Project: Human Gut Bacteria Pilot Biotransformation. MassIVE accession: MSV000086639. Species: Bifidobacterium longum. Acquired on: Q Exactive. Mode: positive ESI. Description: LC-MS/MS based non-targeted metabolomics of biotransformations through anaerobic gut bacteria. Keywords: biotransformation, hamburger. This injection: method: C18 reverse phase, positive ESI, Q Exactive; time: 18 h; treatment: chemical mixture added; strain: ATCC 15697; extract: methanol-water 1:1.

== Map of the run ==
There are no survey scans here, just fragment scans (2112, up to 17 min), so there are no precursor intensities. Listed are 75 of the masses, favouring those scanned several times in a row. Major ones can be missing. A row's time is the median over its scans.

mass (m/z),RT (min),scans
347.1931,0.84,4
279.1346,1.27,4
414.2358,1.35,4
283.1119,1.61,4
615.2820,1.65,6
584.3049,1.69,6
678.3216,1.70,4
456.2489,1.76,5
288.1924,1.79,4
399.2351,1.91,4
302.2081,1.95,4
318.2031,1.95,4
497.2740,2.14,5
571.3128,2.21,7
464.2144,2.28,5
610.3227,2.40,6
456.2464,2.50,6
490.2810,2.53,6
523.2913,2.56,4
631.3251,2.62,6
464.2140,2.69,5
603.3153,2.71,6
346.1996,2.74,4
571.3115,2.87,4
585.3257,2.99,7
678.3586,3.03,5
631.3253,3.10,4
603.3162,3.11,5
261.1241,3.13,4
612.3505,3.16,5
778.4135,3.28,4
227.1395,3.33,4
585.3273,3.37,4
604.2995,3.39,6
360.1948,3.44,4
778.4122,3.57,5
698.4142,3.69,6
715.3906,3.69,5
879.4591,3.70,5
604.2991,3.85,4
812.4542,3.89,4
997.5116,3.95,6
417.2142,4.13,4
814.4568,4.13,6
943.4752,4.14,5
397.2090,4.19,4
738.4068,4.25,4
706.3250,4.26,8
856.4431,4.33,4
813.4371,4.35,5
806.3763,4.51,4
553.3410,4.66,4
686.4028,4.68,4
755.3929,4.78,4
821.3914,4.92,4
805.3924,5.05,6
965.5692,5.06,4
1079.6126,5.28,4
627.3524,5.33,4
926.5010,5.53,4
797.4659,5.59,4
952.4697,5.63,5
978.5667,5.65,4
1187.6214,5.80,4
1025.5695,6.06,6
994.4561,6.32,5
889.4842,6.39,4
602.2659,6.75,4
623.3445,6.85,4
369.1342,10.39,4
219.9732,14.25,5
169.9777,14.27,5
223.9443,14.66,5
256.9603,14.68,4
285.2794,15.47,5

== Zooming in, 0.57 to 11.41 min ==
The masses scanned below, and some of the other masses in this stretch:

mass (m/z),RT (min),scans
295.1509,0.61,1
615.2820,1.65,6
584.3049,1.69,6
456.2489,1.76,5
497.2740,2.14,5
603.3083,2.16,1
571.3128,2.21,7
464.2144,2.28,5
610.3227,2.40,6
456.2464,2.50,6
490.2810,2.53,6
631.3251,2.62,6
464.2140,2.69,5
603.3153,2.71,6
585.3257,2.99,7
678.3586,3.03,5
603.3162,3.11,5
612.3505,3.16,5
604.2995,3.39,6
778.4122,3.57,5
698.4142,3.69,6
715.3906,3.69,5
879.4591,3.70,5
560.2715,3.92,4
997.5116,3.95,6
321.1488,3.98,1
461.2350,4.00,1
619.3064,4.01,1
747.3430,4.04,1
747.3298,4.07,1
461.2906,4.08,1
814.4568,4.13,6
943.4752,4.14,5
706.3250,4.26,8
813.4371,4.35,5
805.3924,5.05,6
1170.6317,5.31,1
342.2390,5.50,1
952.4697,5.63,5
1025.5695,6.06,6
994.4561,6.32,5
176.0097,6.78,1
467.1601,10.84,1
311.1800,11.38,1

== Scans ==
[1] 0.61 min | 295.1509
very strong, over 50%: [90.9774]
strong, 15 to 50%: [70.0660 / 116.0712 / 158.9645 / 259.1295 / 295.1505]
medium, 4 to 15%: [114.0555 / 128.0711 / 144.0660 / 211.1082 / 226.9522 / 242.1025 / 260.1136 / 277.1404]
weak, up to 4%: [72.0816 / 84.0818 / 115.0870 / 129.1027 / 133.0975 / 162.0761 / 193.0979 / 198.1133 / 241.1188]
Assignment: Best ion formula, uncertain: C11H23N2O7+. This spectrum alone may not be enough to confirm it. Some main peaks are unassigned, so the spectrum may be mixed.

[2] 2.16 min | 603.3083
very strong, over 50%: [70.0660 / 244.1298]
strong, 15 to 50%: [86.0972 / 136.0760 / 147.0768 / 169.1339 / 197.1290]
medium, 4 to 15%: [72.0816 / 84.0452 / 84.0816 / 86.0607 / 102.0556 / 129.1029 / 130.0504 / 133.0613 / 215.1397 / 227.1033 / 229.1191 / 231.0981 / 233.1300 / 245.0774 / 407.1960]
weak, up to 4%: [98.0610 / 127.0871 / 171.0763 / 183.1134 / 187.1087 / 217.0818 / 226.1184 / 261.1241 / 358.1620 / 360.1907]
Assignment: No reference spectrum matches. No formula scored well. Fragments with one fitting formula: 169.1339 C9H17N2O+, 147.0768 C5H11N2O3+, 136.0760 C8H10NO+, 130.0504 C5H8NO3+, 86.0972 C5H12N+. Possible markers: 136.0760 (tyrosine immonium), 86.0972 (leucine or isoleucine immonium).

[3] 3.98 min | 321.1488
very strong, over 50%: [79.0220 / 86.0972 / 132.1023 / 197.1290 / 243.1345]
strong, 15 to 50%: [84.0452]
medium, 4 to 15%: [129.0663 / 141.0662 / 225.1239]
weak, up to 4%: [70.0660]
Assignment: Best ion formula, uncertain: C13H25N2O5S+. Estimated probability 0.82. Likely class: Carboxylic acids and derivatives.

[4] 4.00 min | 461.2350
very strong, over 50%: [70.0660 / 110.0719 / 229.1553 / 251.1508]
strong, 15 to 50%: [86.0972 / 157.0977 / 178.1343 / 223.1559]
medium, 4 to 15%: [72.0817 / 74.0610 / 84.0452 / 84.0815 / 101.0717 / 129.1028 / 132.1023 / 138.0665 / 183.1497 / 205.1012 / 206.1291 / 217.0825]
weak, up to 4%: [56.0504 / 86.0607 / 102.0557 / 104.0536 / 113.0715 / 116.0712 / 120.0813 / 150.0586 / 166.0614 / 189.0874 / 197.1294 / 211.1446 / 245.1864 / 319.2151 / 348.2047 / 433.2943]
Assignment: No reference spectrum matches. No formula scored well. Fragments with one fitting formula: 157.0977 C7H13N2O2+, 138.0665 C6H8N3O+, 110.0719 C5H8N3+, 86.0972 C5H12N+, 84.0452 C4H6NO+. Possible markers: 110.0719 (histidine immonium), 86.0972 (leucine or isoleucine immonium).

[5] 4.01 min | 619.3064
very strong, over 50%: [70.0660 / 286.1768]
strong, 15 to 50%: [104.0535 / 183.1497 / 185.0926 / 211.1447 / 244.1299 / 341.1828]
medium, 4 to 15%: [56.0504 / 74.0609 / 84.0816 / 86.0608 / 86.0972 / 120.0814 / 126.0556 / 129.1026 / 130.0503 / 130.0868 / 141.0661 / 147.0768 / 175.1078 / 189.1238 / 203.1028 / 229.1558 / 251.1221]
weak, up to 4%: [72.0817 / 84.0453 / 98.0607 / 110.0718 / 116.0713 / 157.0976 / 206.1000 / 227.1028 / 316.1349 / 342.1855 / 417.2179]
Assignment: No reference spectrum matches. No formula scored well. Fragments with one fitting formula: 147.0768 C5H11N2O3+, 130.0503 C5H8NO3+, 120.0814 C8H10N+, 86.0972 C5H12N+.

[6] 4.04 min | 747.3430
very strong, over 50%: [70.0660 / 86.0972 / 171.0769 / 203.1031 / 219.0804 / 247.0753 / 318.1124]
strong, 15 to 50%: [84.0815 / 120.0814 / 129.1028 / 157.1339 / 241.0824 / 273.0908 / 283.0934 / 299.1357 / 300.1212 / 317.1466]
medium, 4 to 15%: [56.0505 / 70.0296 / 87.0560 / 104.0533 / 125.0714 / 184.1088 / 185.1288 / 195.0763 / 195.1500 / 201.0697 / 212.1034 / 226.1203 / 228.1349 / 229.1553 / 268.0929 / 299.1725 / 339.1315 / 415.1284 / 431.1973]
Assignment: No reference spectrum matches. No formula scored well. Fragments with one fitting formula: 171.0769 C7H11N2O3+, 157.1339 C8H17N2O+, 129.1028 C6H13N2O+, 86.0972 C5H12N+, 84.0815 C5H10N+. Possible markers: 86.0972 (leucine or isoleucine immonium), 84.0815 (lysine or pipecolate immonium).

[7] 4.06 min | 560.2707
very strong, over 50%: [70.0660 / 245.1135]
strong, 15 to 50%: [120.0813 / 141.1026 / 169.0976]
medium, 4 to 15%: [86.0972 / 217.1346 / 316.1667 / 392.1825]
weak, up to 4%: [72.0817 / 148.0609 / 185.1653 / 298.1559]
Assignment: Likely CC(N)C(=O)N1CCCC1C(=O)NC(Cc1ccccc1)C(=O)N1CCCC1C(=O)NC(CCC(=O)O)C(=O)O or a close isomer (C27H37N5O8, [M+H]+). Estimated probability 0.77. Likely class: Polypeptides.

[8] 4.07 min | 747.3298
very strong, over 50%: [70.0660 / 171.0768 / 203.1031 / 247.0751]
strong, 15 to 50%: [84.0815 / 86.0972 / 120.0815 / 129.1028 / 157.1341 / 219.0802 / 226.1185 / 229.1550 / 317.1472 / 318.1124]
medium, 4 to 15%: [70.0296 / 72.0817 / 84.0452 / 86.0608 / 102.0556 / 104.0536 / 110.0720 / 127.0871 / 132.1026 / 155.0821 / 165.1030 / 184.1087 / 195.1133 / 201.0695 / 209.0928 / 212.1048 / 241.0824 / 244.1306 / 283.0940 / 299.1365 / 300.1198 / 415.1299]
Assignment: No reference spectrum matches. No formula scored well. Fragments with one fitting formula: 171.0768 C7H11N2O3+, 129.1028 C6H13N2O+, 120.0815 C8H10N+, 86.0972 C5H12N+, 84.0815 C5H10N+. Possible markers: 120.0815 (phenylalanine immonium), 86.0972 (leucine or isoleucine immonium), 84.0815 (lysine or pipecolate immonium).

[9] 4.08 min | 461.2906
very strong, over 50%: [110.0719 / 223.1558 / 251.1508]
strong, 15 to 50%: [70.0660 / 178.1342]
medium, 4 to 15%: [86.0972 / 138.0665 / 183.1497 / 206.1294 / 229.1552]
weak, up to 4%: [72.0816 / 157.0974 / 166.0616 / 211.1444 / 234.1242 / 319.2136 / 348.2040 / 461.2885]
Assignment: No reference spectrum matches. No formula scored well. Fragments with one fitting formula: 138.0665 C6H8N3O+, 110.0719 C5H8N3+, 86.0972 C5H12N+. Possible markers: 110.0719 (histidine immonium).

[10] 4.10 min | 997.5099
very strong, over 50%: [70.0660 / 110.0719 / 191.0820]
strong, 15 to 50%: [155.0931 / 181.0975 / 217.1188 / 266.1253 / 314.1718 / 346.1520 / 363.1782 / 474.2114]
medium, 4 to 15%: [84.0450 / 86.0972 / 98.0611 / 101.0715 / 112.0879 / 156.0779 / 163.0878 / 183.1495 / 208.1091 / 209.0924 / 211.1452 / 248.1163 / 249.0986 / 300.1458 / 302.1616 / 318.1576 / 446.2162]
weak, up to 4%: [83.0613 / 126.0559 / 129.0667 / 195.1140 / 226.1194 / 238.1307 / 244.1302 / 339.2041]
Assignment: Best ion formula, uncertain: C46H69N12O13+. Estimated probability 0.76.

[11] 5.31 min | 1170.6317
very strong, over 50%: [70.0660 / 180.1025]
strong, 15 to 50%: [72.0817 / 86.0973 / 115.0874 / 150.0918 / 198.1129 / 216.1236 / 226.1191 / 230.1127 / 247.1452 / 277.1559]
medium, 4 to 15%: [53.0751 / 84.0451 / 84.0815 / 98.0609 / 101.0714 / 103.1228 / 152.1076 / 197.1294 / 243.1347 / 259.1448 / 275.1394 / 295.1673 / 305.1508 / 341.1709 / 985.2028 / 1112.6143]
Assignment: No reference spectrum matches. No formula scored well. Fragments with one fitting formula: 150.0918 C9H12NO+, 115.0874 C5H11N2O+, 101.0714 C4H9N2O+, 98.0609 C5H8NO+, 84.0815 C5H10N+.

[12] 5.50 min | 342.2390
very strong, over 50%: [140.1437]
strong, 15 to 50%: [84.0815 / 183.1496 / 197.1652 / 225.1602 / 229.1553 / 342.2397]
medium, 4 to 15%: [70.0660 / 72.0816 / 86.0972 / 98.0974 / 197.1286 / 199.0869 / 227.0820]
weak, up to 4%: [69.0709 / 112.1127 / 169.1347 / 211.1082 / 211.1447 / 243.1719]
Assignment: Likely formula C17H31N3O4 ([M+H]+, ion C17H32N3O4+). Estimated probability 0.84. Likely class: Carboxylic acids and derivatives.

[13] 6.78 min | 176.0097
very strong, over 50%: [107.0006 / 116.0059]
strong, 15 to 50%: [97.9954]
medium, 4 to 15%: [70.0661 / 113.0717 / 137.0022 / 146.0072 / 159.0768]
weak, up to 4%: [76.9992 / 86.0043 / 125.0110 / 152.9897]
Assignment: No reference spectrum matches. No formula scored well.

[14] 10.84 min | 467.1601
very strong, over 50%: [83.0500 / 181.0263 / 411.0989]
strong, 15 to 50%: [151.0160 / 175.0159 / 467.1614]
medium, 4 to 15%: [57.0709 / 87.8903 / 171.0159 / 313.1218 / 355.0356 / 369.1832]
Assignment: Best ion formula, uncertain: C19H33O9P2+. Estimated probability 0.51.

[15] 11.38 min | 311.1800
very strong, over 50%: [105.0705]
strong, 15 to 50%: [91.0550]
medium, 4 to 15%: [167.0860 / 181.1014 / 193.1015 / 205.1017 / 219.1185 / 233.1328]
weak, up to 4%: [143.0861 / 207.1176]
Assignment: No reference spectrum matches. Formula candidates: C24H23+ 0.89; C16H27N2O2S+ 0.11. Fragments with one fitting formula: 105.0705 C8H9+, 91.0550 C7H7+. Possible markers: 91.0550 (benzyl or tropylium).

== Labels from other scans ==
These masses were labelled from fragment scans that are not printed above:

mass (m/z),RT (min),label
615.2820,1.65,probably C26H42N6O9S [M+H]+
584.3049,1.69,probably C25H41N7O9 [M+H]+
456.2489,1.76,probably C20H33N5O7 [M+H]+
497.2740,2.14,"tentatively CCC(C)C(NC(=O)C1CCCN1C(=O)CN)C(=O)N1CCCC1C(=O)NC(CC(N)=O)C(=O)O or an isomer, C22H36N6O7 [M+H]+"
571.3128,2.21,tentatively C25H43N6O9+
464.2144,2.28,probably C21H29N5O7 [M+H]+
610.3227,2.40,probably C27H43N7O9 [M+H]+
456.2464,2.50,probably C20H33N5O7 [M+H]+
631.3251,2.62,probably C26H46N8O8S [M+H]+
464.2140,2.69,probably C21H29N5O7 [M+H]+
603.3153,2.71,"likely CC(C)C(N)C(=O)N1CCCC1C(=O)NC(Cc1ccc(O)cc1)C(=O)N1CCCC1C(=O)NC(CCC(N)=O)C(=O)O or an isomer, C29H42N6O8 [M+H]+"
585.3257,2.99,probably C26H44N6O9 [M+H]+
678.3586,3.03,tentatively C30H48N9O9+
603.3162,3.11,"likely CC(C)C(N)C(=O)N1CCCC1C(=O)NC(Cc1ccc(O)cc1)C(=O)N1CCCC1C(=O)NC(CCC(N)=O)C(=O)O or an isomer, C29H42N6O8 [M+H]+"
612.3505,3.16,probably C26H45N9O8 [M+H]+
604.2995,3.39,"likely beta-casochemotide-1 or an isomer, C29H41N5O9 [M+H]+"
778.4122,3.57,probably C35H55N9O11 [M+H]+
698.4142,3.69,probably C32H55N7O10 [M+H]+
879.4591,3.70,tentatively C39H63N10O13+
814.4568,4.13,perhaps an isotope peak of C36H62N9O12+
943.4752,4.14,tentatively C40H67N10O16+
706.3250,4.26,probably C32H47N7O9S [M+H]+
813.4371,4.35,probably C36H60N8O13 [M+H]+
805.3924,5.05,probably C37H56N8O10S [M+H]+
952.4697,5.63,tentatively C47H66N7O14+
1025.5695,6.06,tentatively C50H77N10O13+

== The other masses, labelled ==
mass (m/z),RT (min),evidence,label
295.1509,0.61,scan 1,tentatively C11H23N2O7+ (the spectrum may be mixed)
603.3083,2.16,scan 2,unassigned
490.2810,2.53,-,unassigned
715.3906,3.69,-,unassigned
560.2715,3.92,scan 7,"likely CC(N)C(=O)N1CCCC1C(=O)NC(Cc1ccccc1)C(=O)N1CCCC1C(=O)NC(CCC(=O)O)C(=O)O or an isomer, C27H37N5O8 [M+H]+"
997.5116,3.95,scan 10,tentatively C46H69N12O13+
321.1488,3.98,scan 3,tentatively C13H25N2O5S+
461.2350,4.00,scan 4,unassigned
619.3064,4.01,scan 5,unassigned
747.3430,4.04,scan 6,unassigned
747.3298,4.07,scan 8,unassigned
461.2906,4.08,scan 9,unassigned
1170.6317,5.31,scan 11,unassigned
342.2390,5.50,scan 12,probably C17H31N3O4 [M+H]+
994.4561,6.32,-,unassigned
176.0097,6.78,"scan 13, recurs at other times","unassigned (perhaps background, or a peak's tail)"
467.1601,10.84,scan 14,tentatively C19H33O9P2+
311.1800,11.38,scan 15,unassigned